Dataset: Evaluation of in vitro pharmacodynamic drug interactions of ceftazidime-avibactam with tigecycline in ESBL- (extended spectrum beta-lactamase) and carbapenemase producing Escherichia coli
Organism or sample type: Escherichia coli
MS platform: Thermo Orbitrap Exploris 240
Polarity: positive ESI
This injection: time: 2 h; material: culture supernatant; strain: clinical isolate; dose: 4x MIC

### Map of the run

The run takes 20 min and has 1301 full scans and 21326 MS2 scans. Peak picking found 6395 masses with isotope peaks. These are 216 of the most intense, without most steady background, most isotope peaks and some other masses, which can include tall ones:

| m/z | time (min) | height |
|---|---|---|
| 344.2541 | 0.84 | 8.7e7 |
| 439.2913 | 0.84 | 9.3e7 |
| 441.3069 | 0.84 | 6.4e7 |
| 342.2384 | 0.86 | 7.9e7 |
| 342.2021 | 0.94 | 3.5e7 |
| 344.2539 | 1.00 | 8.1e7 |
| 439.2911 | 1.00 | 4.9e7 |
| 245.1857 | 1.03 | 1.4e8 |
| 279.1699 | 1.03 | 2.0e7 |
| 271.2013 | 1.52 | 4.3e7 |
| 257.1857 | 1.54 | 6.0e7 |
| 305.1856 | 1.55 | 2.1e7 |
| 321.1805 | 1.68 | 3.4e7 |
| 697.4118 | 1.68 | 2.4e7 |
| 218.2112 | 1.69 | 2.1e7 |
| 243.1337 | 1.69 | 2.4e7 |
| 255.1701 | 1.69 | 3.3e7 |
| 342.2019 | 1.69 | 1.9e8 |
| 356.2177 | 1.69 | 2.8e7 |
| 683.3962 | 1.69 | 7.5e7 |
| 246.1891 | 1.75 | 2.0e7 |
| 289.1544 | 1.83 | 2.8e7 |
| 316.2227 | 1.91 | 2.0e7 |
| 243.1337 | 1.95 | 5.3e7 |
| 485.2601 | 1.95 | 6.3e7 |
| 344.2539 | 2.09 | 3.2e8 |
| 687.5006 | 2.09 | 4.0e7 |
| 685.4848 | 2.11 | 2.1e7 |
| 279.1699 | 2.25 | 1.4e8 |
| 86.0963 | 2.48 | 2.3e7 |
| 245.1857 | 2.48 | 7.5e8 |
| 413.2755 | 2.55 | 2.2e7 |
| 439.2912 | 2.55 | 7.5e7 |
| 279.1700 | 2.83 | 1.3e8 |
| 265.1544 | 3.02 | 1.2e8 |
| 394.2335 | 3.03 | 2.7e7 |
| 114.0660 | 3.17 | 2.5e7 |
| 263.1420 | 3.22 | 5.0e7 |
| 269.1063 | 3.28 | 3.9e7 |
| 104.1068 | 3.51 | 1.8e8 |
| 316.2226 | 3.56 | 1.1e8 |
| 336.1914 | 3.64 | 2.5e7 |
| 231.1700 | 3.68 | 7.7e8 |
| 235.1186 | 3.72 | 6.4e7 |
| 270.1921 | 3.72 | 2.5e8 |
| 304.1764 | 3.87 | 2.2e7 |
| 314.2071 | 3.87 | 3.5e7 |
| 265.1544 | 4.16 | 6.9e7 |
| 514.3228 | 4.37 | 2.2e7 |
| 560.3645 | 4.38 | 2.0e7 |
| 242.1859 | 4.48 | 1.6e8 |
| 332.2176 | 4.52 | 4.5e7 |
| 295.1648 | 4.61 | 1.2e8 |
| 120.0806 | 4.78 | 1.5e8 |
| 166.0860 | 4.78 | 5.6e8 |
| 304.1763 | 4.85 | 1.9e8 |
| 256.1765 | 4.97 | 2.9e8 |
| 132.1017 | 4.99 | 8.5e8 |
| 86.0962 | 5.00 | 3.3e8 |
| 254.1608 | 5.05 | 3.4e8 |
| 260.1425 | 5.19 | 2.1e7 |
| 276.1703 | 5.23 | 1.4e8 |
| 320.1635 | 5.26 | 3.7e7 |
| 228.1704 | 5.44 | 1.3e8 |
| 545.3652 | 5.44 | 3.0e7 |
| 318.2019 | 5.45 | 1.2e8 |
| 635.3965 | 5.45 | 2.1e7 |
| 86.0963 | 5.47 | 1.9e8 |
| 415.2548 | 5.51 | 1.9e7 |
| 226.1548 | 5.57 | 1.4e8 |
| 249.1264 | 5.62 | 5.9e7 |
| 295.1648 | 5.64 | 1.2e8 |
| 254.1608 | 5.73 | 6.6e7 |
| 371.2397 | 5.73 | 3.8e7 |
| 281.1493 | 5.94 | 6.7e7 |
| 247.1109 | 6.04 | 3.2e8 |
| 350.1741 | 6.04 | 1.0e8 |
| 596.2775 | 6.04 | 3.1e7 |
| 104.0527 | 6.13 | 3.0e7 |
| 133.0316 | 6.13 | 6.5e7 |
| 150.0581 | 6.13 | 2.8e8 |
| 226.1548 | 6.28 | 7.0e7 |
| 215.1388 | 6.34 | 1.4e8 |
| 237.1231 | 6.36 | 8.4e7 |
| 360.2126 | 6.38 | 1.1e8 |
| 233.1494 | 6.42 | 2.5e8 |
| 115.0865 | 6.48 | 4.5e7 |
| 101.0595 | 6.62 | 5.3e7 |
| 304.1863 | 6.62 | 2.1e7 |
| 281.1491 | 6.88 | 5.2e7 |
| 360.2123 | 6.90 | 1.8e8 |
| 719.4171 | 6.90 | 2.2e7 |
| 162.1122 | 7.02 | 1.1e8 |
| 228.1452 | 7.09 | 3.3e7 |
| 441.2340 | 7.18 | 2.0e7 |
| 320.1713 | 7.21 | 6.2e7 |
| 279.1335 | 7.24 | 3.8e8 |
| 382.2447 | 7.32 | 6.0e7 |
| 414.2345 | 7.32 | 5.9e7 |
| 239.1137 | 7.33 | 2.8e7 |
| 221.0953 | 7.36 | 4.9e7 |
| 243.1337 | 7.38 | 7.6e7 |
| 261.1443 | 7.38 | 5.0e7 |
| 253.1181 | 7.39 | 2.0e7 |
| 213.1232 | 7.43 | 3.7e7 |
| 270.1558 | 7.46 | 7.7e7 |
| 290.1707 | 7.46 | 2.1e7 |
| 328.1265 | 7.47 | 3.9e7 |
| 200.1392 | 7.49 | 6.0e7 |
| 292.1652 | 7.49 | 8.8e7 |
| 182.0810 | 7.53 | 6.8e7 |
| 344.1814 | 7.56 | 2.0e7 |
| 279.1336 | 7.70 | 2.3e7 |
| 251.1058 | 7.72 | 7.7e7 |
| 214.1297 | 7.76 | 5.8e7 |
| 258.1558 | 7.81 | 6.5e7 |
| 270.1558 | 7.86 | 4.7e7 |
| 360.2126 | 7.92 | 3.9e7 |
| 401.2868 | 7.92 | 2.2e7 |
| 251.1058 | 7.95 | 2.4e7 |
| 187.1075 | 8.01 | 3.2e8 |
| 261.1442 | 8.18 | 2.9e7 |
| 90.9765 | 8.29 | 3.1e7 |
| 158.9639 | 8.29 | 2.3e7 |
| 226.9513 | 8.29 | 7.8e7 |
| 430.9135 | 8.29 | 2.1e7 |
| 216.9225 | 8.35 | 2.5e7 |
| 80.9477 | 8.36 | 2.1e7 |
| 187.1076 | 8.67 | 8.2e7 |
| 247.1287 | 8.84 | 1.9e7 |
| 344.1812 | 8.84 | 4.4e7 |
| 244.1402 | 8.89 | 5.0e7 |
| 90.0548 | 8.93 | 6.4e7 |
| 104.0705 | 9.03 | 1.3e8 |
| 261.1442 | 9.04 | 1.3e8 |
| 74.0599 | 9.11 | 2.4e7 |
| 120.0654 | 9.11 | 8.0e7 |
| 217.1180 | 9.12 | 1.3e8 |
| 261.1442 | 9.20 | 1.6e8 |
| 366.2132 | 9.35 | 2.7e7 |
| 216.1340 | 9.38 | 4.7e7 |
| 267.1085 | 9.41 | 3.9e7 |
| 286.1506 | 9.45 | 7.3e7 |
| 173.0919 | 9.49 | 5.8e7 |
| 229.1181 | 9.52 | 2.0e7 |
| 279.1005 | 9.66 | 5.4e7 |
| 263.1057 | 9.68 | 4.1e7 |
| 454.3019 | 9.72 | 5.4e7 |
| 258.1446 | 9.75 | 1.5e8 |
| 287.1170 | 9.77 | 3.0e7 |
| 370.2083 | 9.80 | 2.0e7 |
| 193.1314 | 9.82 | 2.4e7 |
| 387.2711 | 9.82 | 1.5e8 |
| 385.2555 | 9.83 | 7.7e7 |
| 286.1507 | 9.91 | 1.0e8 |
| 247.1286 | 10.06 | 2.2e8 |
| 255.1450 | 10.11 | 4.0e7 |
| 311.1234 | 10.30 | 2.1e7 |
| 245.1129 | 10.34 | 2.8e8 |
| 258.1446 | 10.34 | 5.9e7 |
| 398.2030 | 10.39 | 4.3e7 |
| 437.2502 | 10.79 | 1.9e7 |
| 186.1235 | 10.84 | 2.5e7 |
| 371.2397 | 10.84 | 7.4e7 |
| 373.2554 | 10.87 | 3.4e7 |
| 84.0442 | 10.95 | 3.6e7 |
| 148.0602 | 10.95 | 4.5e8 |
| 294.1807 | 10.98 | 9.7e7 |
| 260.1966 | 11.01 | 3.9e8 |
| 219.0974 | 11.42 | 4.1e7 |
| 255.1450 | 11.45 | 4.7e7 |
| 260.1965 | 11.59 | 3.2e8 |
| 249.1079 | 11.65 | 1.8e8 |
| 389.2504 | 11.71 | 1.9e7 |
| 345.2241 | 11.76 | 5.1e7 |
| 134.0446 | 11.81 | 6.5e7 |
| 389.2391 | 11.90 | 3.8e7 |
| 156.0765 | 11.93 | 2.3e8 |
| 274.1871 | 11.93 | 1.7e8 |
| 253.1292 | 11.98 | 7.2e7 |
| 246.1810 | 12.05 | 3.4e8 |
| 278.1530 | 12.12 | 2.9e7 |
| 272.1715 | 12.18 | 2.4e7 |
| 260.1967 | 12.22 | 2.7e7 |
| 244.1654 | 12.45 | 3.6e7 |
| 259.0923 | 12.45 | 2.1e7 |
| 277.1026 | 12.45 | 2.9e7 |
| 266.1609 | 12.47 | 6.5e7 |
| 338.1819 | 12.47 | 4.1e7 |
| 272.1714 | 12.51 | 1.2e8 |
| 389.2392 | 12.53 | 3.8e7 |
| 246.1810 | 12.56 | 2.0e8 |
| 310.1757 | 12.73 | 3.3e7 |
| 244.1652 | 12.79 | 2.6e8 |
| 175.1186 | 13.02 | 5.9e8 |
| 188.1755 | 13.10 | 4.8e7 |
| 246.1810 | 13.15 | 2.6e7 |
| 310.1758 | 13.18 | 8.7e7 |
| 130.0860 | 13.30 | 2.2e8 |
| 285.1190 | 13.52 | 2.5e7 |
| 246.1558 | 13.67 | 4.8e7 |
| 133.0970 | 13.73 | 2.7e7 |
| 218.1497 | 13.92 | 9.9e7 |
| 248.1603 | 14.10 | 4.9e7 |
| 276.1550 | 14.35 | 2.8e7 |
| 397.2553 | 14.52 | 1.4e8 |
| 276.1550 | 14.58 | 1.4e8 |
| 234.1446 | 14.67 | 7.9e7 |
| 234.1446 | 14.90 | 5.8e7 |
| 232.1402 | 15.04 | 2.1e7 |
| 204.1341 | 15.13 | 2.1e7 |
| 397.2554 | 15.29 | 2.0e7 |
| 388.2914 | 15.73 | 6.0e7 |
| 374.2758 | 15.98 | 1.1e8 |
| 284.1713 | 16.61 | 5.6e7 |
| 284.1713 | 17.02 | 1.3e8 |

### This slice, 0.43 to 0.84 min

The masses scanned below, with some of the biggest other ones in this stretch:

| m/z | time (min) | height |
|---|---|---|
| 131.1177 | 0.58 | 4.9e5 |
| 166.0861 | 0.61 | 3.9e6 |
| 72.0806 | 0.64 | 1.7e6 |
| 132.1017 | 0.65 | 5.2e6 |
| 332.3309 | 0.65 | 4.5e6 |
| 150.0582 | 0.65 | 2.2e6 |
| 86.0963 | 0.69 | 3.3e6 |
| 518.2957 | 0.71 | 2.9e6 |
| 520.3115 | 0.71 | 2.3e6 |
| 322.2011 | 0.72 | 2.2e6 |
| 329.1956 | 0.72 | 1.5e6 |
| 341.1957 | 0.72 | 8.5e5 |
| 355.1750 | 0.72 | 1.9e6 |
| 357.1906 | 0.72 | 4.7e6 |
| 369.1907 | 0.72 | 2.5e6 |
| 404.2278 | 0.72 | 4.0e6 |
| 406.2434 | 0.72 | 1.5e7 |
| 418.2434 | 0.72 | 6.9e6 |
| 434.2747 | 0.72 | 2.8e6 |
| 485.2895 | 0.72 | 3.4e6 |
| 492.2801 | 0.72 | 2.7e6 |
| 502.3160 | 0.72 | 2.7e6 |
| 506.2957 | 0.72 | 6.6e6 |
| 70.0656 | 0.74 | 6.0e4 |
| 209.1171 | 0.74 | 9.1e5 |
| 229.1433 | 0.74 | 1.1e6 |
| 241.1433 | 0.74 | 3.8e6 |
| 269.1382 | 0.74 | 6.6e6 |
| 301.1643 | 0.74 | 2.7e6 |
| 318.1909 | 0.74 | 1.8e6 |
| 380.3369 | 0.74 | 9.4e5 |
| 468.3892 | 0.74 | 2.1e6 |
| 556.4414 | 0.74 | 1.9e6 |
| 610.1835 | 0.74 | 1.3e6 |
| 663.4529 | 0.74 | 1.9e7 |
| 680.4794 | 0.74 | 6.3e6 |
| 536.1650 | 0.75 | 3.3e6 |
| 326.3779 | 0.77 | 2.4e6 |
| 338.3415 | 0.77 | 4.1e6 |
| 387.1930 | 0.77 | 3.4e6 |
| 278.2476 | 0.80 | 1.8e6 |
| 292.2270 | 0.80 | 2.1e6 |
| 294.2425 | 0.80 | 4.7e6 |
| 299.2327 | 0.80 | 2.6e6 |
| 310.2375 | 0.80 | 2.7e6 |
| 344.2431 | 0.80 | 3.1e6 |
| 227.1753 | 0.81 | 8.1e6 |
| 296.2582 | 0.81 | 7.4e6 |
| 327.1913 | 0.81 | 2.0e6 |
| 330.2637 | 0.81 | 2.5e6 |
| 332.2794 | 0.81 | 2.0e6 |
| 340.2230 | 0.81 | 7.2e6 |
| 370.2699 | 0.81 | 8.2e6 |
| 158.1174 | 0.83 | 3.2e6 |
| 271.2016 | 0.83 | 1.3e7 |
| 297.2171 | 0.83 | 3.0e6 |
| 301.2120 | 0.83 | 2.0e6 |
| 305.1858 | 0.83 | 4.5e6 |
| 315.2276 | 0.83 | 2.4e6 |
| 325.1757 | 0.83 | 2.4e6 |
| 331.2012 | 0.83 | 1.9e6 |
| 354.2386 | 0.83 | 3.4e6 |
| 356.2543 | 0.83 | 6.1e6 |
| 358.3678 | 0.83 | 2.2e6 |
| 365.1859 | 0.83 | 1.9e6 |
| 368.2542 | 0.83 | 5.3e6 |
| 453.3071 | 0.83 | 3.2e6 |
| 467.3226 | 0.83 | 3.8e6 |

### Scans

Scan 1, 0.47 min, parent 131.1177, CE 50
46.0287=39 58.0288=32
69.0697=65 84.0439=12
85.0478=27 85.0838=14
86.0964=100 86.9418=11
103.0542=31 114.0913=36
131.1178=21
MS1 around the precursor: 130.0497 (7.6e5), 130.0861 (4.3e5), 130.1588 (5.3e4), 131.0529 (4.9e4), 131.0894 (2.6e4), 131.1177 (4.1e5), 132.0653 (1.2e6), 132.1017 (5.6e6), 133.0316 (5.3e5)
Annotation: Likely formula C6H14N2O ([M+H]+, ion C6H15N2O+). Estimated probability 0.97. Class: Carboxylic acids and derivatives.
Peak formulas, by exact mass:
m/z 46.0287 CH4NO+
m/z 58.0288 C2H4NO+
m/z 69.0697 C5H9+
m/z 86.0964 C5H12N+
m/z 114.0913 C6H12NO+
m/z 131.1178 precursor
Possible structures for C6H14N2O [M+H]+ (probability):
N-(5-aminopentyl)formamide, NCCCCCNC=O, p=45%
other, p=55%

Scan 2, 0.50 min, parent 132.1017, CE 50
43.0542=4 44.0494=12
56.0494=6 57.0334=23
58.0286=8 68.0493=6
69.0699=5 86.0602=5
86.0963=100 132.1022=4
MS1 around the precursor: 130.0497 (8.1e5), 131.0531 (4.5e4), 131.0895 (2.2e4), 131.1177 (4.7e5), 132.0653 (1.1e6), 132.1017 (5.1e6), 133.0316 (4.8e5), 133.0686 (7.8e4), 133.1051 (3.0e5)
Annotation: C6H13NO2, [M+H]+: Leucine or an isomer (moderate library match). CC(C)CC(N)C(=O)O Ambiguous: Norleucine (CCCCC(N)C(=O)O) fits too. (Carboxylic acids and derivatives).
Peak formulas, by exact mass:
m/z 43.0542 C3H7+
m/z 44.0494 C2H6N+
m/z 69.0699 C5H9+
m/z 86.0963 C5H12N+
m/z 132.1022 precursor

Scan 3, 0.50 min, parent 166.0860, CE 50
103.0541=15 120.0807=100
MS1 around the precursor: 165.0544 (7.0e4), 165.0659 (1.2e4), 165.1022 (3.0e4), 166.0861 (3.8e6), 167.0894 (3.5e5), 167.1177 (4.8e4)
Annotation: [M+H]+, C9H11NO2, NC(Cc1ccccc1)C(=O)O, Phenylalanine [level 2]. Compound class: Carboxylic acids and derivatives.
Peak formulas, by exact mass:
m/z 103.0541 C8H7+
m/z 120.0807 C8H10N+

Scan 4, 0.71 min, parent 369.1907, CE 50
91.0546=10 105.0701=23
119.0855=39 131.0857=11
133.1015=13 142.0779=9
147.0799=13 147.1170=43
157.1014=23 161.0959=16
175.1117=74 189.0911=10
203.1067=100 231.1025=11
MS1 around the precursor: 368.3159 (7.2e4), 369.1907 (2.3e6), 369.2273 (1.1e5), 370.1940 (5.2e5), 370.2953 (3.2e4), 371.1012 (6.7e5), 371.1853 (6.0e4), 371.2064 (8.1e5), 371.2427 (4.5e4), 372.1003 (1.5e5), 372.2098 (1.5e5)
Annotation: Likely formula C19H28O7 ([M+H]+, ion C19H29O7+). Estimated probability 0.93.
Peak formulas, by exact mass:
m/z 91.0546 C7H7+
m/z 105.0701 C8H9+
m/z 119.0855 C9H11+
m/z 131.0857 C10H11+
m/z 133.1015 C10H13+
m/z 147.0799 C10H11O+
m/z 147.1170 C11H15+
m/z 157.1014 C12H13+
m/z 161.0959 C11H13O+
m/z 175.1117 C12H15O+
m/z 189.0911 C12H13O2+
m/z 203.1067 C13H15O2+

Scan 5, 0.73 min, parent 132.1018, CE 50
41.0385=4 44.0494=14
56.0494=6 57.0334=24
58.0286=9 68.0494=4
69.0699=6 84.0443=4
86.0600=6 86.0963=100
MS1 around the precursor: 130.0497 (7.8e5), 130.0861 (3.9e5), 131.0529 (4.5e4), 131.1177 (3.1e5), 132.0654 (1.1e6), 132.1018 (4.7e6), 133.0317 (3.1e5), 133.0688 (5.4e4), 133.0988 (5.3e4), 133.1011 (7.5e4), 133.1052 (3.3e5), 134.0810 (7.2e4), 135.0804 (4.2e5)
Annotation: Tentative: Leucine (C6H13NO2, [M+H]+), CC(C)CC(N)C(=O)O, or a close isomer. Belongs to Carboxylic acids and derivatives.
Peak formulas, by exact mass:
m/z 41.0385 C3H5+
m/z 44.0494 C2H6N+
m/z 69.0699 C5H9+
m/z 86.0963 C5H12N+

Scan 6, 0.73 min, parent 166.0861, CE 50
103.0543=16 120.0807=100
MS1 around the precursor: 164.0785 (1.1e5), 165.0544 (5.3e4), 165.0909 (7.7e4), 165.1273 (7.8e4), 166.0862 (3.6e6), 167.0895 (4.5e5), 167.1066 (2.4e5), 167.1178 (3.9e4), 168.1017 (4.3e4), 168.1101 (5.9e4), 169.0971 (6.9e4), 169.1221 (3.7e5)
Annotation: Putatively Phenylalanine (C9H11NO2, [M+H]+): NC(Cc1ccccc1)C(=O)O. Belongs to Organic acids and derivatives / Carboxylic acids and derivatives.
Peak formulas, by exact mass:
m/z 103.0543 C8H7+
m/z 120.0807 C8H10N+

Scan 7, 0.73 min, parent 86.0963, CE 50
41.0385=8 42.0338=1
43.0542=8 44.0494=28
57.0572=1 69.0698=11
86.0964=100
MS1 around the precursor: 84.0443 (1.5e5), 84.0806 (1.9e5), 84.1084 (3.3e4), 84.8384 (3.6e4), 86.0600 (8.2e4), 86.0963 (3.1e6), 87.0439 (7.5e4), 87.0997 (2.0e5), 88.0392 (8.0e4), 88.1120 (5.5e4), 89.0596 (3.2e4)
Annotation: Composition C5H12N+; not identified further. May be an in-source fragment. Estimated probability 1.00.
Peak formulas, by exact mass:
m/z 41.0385 C3H5+
m/z 42.0338 C2H4N+
m/z 43.0542 C3H7+
m/z 44.0494 C2H6N+
m/z 69.0698 C5H9+
m/z 86.0964 precursor

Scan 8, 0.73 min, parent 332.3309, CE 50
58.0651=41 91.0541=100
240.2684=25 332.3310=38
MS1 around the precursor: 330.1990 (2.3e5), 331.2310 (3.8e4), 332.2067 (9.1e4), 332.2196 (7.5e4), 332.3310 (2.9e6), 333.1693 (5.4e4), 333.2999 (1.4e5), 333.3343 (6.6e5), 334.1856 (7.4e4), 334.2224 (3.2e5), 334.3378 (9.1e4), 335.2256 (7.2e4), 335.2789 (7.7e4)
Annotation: [M]+ of C23H42N: Benzyl-dimethyl-tetradecylammonium, CCCCCCCCCCCCCC[N+](C)(C)Cc1ccccc1, or an isomer much like it. Estimated probability 0.97. Class: Benzene and substituted derivatives.
Peak formulas, by exact mass:
m/z 58.0651 C3H8N+
m/z 91.0541 C7H7+
m/z 240.2684 C16H34N+
m/z 332.3310 precursor

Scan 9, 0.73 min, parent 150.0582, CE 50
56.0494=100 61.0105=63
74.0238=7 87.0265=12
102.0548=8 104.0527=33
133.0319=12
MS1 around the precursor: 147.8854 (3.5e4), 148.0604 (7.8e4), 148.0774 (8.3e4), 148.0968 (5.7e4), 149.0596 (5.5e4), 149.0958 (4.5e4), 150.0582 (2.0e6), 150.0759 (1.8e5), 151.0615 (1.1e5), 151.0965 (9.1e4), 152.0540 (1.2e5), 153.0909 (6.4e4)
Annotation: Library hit: Methionine; C5H11NO2S; [M+H]+; CSCCC(N)C(=O)O. Class: Carboxylic acids and derivatives.
Peak formulas, by exact mass:
m/z 56.0494 C3H6N+
m/z 61.0105 C2H5S+
m/z 74.0238 C2H4NO2+
m/z 87.0265 C4H7S+
m/z 102.0548 C4H8NO2+
m/z 104.0527 C4H10NS+
m/z 133.0319 C5H9O2S+

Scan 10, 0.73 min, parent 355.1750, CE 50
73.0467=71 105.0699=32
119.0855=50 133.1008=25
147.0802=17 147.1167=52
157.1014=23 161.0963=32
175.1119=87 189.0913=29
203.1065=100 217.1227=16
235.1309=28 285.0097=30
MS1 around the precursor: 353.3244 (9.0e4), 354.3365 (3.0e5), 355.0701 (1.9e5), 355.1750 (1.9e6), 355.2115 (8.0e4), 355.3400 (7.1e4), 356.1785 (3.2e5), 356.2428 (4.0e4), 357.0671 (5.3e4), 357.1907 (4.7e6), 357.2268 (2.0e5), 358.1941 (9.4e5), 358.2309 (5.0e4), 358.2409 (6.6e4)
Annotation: Likely formula C18H26O7 ([M+H]+, ion C18H27O7+). Estimated probability 0.97.
Peak formulas, by exact mass:
m/z 105.0699 C8H9+
m/z 119.0855 C9H11+
m/z 133.1008 C10H13+
m/z 147.0802 C10H11O+
m/z 147.1167 C11H15+
m/z 157.1014 C12H13+
m/z 161.0963 C11H13O+
m/z 175.1119 C12H15O+
m/z 189.0913 C12H13O2+
m/z 203.1065 C13H15O2+
m/z 217.1227 C14H17O2+

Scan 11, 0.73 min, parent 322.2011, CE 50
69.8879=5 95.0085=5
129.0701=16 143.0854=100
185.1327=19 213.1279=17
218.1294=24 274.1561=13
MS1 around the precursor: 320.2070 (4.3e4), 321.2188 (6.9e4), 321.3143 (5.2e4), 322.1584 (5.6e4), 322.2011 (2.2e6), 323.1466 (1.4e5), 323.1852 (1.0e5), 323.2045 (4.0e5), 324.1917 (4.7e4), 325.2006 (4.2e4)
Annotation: Composition C18H28NO4+; not identified further. Estimated probability 1.00.
Peak formulas, by exact mass:
m/z 129.0701 C10H9+
m/z 143.0854 C11H11+
m/z 185.1327 C14H17+
m/z 213.1279 C15H17O+
m/z 218.1294 C14H18O2+•
m/z 274.1561 C17H22O3+•

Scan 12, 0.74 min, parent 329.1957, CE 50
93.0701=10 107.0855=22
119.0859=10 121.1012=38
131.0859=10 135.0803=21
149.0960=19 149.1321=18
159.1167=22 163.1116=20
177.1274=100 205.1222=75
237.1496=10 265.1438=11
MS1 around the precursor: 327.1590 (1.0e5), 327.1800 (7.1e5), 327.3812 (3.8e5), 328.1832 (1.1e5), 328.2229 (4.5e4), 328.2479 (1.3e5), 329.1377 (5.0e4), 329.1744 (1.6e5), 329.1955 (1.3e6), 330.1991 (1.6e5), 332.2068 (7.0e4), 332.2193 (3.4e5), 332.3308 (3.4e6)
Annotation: Likely formula C17H28O6 ([M+H]+, ion C17H29O6+). Estimated probability 0.94.
Peak formulas, by exact mass:
m/z 93.0701 C7H9+
m/z 107.0855 C8H11+
m/z 119.0859 C9H11+
m/z 121.1012 C9H13+
m/z 131.0859 C10H11+
m/z 135.0803 C9H11O+
m/z 149.0960 C10H13O+
m/z 149.1321 C11H17+
m/z 159.1167 C12H15+
m/z 163.1116 C11H15O+
m/z 177.1274 C12H17O+
m/z 265.1438 C15H21O4+

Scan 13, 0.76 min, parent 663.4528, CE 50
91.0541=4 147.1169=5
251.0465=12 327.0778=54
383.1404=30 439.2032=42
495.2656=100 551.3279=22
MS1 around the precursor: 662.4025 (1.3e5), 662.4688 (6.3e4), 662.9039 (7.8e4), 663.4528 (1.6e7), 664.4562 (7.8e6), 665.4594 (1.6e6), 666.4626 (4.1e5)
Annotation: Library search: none. Formula candidates: C42H64O4P+, score 0.86. Top candidate: [M+H]+ of C42H63O4P. Assuming C42H64O4P+: fragments: 551.3279 C34H48O4P+, 495.2656 C30H40O4P+, 439.2032 C26H32O4P+, 383.1404 C22H24O4P+, 327.0778 C18H16O4P+, 251.0465 C12H12O4P+, 147.1169 C11H15+, 91.0541 C7H7+.

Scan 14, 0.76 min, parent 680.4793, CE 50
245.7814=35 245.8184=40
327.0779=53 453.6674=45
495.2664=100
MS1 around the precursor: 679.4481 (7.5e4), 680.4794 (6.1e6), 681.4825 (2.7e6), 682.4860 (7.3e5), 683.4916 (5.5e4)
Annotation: Composition C42H67NO4P+; not identified further. This ion alone may not settle the call. Estimated probability 0.96.
Peak formulas, by exact mass:
m/z 327.0779 C18H16O4P+
m/z 495.2664 C30H40O4P+

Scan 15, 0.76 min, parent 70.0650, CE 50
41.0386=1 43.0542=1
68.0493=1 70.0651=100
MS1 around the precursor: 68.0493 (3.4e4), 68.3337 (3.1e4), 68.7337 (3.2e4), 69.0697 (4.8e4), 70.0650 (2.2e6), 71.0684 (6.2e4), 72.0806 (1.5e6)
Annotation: Composition C4H8N+; not identified further. Estimated probability 0.99.
Peak formulas, by exact mass:
m/z 41.0386 C3H5+
m/z 43.0542 C3H7+
m/z 70.0651 precursor

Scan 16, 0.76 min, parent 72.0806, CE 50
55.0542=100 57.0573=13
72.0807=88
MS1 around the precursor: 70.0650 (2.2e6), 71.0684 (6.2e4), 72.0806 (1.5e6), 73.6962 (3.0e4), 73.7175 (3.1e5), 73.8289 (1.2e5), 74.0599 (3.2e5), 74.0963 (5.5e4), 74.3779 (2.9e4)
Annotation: Composition C4H10N+; not identified further. Estimated probability 1.00.
Peak formulas, by exact mass:
m/z 55.0542 C4H7+
m/z 72.0807 precursor

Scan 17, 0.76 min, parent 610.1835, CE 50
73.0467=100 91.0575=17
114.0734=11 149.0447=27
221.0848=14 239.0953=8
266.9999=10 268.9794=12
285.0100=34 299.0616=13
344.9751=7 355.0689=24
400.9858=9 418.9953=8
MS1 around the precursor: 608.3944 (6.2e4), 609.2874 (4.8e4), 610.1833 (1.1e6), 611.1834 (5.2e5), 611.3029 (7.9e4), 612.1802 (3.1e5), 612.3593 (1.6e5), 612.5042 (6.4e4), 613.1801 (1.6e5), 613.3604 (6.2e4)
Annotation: Reads as siloxane background ion. Estimated probability 0.95.

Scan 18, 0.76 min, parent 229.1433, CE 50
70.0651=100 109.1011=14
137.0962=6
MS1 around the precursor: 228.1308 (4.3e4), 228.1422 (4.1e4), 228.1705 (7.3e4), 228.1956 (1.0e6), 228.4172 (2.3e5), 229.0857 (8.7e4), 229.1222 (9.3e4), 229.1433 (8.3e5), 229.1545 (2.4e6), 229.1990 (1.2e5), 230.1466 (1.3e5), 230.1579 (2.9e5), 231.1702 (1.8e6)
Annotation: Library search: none. Formula: undetermined. Low-mass fragments fit 137.0962 C9H13O+, 109.1011 C8H13+, 70.0651 C4H8N+. Commonly read as 70.0651 (proline immonium), though other structures fit. The spectrum may be mixed.

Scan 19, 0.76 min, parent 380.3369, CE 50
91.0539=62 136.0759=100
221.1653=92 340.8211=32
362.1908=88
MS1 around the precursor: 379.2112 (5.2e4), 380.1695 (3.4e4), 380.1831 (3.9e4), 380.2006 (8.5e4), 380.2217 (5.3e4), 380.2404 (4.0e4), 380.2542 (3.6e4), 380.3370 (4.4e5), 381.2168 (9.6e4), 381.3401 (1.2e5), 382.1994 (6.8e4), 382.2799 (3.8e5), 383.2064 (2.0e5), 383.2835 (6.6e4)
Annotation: Best ion formula, uncertain: C20H46NO5+. This scan alone may not settle the call. Much of the strong signal is not assigned to this ion.

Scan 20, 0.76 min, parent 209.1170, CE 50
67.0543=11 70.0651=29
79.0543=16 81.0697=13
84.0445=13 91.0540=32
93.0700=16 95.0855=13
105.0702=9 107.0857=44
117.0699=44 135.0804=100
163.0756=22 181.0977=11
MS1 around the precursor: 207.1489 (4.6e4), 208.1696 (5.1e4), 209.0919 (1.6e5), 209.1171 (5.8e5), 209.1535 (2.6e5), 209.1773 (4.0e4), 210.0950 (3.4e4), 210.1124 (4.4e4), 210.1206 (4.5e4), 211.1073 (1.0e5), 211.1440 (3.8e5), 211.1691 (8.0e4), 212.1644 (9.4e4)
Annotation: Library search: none. Formula: undetermined. Precursor loses C2H6O to 163.0756. Low-mass fragments fit 135.0804 C9H11O+, 117.0699 C9H9+, 107.0857 C8H11+, 105.0702 C8H9+, 95.0855 C7H11+, 93.0700 C7H9+, 91.0540 C7H7+, 81.0697 C6H9+, 79.0543 C6H7+, 70.0651 C4H8N+, 67.0543 C5H7+. Commonly read as 91.0540 (benzyl or tropylium), 70.0651 (proline immonium), though other structures fit.

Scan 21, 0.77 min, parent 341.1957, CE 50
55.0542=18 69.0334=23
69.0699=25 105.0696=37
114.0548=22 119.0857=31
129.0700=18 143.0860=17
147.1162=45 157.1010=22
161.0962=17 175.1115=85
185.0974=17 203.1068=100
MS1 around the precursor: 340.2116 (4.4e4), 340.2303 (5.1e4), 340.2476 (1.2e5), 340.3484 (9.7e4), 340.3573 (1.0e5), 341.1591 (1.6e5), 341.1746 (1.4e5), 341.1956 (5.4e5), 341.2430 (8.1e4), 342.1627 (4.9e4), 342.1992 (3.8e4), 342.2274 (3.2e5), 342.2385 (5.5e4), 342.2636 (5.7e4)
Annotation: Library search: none. Formula: undetermined. Low-mass fragments fit 147.1162 C11H15+, 129.0700 C10H9+, 119.0857 C9H11+, 114.0548 C5H8NO2+, 105.0696 C8H9+, 69.0699 C5H9+, 69.0334 C4H5O+, 55.0542 C4H7+.

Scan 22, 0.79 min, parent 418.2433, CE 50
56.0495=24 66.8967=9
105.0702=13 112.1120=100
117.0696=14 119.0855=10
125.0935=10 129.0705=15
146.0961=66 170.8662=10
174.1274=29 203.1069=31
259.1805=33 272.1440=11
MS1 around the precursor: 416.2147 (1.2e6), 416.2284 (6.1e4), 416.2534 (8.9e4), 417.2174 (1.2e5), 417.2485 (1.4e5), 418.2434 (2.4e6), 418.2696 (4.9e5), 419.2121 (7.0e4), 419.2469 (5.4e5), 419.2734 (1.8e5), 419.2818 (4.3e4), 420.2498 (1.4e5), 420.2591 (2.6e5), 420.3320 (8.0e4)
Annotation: Best ion formula, uncertain: C20H36NO8+. This scan alone may not settle the call. Estimated probability 0.82.
Peak formulas, by exact mass:
m/z 105.0702 C8H9+
m/z 117.0696 C9H9+
m/z 119.0855 C9H11+
m/z 129.0705 C10H9+
m/z 174.1274 C12H16N+
m/z 203.1069 C13H15O2+

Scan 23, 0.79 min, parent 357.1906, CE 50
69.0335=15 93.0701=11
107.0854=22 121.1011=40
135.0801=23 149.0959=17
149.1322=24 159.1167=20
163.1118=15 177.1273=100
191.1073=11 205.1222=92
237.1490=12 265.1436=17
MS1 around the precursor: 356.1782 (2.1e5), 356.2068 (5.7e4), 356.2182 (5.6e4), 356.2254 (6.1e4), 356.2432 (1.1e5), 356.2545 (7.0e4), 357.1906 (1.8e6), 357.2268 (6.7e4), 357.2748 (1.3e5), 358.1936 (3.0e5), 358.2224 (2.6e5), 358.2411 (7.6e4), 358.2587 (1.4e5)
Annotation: Likely formula C18H28O7 ([M+H]+, ion C18H29O7+). Estimated probability 0.94.
Peak formulas, by exact mass:
m/z 69.0335 C4H5O+
m/z 93.0701 C7H9+
m/z 107.0854 C8H11+
m/z 121.1011 C9H13+
m/z 135.0801 C9H11O+
m/z 149.0959 C10H13O+
m/z 149.1322 C11H17+
m/z 159.1167 C12H15+
m/z 163.1118 C11H15O+
m/z 177.1273 C12H17O+
m/z 191.1073 C12H15O2+
m/z 205.1222 C13H17O2+
m/z 237.1490 C14H21O3+
m/z 265.1436 C15H21O4+

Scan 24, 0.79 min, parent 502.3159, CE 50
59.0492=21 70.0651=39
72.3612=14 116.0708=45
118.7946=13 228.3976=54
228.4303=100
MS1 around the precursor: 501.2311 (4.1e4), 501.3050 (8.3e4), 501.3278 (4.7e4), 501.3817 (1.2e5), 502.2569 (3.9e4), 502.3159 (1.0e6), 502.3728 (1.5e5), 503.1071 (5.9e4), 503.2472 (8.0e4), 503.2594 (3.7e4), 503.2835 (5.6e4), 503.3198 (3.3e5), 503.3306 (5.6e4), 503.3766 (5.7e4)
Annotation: Best ion formula, uncertain: C29H44NO6+. Much of the strong signal is not assigned to this ion.

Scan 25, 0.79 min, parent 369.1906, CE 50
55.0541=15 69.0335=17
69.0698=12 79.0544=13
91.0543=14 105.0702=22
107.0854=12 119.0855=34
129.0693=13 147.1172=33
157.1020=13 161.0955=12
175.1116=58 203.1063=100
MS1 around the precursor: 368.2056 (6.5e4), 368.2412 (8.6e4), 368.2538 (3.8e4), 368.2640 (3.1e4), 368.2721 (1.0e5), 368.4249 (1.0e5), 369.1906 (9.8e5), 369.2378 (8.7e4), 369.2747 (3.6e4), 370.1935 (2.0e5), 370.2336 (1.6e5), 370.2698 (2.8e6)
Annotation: Likely formula C19H28O7 ([M+H]+, ion C19H29O7+). Estimated probability 0.91.
Peak formulas, by exact mass:
m/z 55.0541 C4H7+
m/z 69.0335 C4H5O+
m/z 69.0698 C5H9+
m/z 79.0544 C6H7+
m/z 91.0543 C7H7+
m/z 105.0702 C8H9+
m/z 107.0854 C8H11+
m/z 119.0855 C9H11+
m/z 129.0693 C10H9+
m/z 147.1172 C11H15+
m/z 157.1020 C12H13+
m/z 161.0955 C11H13O+
m/z 175.1116 C12H15O+
m/z 203.1063 C13H15O2+

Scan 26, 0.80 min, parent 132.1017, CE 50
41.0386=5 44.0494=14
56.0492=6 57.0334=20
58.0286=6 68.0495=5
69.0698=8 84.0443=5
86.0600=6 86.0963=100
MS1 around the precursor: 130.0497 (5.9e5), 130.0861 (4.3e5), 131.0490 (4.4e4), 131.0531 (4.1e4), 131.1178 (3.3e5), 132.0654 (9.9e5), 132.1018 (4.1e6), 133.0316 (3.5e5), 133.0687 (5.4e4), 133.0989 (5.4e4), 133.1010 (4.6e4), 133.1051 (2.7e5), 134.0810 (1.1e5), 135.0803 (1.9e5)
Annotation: C6H13NO2, [M+H]+: Leucine or an isomer (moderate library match). CC(C)CC(N)C(=O)O The spectrum does not separate it from Norleucine (CCCCC(N)C(=O)O). Class: Organic acids and derivatives > Carboxylic acids and derivatives.
Peak formulas, by exact mass:
m/z 41.0386 C3H5+
m/z 44.0494 C2H6N+
m/z 69.0698 C5H9+
m/z 86.0963 C5H12N+

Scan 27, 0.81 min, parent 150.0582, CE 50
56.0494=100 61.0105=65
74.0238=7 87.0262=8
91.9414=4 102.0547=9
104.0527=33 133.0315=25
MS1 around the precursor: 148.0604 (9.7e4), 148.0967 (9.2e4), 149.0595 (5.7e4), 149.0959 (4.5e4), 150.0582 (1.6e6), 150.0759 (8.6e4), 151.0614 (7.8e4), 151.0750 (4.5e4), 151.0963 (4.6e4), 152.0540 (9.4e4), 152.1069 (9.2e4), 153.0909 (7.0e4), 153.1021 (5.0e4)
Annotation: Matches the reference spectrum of Methionine. Formula C5H11NO2S, ion [M+H]+, structure S(C)CCC(N)C(=O)O. (Organic acids and derivatives / Carboxylic acids and derivatives).
Peak formulas, by exact mass:
m/z 56.0494 C3H6N+
m/z 61.0105 C2H5S+
m/z 74.0238 C2H4NO2+
m/z 87.0262 C4H7S+
m/z 102.0547 C4H8NO2+
m/z 104.0527 C4H10NS+
m/z 133.0315 C5H9O2S+

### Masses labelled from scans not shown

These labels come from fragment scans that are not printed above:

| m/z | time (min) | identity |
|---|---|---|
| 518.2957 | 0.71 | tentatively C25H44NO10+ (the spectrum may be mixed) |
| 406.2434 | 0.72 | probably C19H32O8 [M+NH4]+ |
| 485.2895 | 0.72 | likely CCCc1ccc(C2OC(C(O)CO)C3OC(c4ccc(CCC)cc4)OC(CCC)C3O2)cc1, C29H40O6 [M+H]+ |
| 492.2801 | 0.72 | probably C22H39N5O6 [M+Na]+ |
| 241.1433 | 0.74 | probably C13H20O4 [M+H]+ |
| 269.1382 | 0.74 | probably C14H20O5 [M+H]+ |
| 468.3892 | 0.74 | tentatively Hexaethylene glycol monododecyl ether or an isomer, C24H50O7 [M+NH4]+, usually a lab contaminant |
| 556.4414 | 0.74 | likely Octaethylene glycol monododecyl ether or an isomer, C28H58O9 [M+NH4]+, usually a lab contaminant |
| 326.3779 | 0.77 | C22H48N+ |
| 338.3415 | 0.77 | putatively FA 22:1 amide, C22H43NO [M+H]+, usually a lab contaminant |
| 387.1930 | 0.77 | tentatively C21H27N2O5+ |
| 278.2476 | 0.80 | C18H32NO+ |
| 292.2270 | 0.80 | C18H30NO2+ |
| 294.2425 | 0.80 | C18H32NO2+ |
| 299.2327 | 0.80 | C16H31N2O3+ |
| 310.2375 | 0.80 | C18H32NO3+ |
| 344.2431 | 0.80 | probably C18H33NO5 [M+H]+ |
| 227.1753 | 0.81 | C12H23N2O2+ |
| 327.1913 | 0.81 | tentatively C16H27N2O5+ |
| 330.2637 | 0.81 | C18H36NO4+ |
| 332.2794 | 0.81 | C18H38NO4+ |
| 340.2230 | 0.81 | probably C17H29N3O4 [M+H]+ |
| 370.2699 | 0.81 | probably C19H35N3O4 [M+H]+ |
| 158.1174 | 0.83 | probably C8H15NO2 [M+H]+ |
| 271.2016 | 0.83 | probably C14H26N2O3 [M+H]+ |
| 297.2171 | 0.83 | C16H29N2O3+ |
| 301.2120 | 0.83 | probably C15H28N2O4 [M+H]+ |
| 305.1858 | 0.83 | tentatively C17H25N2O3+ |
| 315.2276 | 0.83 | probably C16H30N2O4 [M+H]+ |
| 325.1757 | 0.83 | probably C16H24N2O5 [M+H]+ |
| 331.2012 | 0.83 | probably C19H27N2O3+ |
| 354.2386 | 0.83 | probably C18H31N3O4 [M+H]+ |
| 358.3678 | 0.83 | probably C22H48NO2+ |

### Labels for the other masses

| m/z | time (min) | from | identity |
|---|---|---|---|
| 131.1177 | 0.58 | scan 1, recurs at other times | probably C6H14N2O [M+H]+ (perhaps background, or a peak's tail) |
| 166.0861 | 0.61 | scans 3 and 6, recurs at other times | putatively Phenylalanine, C9H11NO2 [M+H]+ (perhaps background, or a peak's tail) |
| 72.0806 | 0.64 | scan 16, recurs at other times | C4H10N+ (perhaps background, or a peak's tail) |
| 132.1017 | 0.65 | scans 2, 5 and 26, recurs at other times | tentatively Leucine or an isomer, C6H13NO2 [M+H]+ (perhaps background, or a peak's tail) |
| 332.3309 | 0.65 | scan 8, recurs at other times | Benzyl-dimethyl-tetradecylammonium or an isomer, C23H42N [M]+, usually a lab contaminant (perhaps background, or a peak's tail) |
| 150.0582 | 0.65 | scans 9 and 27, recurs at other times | putatively Methionine, C5H11NO2S [M+H]+ (perhaps background, or a peak's tail) |
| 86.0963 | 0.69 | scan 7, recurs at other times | C5H12N+ (perhaps background, or a peak's tail) |
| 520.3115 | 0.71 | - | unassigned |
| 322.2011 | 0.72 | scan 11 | C18H28NO4+ |
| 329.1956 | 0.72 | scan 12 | probably C17H28O6 [M+H]+ |
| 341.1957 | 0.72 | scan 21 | unassigned |
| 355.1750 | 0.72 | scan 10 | probably C18H26O7 [M+H]+ |
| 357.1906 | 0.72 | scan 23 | probably C18H28O7 [M+H]+ |
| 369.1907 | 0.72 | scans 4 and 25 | probably C19H28O7 [M+H]+ |
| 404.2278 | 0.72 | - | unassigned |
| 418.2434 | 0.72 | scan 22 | tentatively C20H36NO8+ |
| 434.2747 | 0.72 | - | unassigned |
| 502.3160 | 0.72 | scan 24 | tentatively C29H44NO6+ (the spectrum may be mixed) |
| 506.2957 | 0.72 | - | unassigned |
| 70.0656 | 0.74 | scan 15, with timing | C4H8N+, probably an in-source fragment of the molecule that gives 502.3160 (tentatively C29H44NO6+) |
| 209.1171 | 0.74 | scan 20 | unassigned |
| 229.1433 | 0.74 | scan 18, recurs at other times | unassigned (perhaps background, or a peak's tail) |
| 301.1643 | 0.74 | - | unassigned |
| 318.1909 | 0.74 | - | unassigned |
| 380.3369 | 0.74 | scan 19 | tentatively C20H46NO5+ (the spectrum may be mixed) |
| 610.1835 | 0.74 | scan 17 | probably a siloxane background ion |
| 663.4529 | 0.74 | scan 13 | unassigned |
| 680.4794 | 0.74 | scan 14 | probably C42H67NO4P+ |
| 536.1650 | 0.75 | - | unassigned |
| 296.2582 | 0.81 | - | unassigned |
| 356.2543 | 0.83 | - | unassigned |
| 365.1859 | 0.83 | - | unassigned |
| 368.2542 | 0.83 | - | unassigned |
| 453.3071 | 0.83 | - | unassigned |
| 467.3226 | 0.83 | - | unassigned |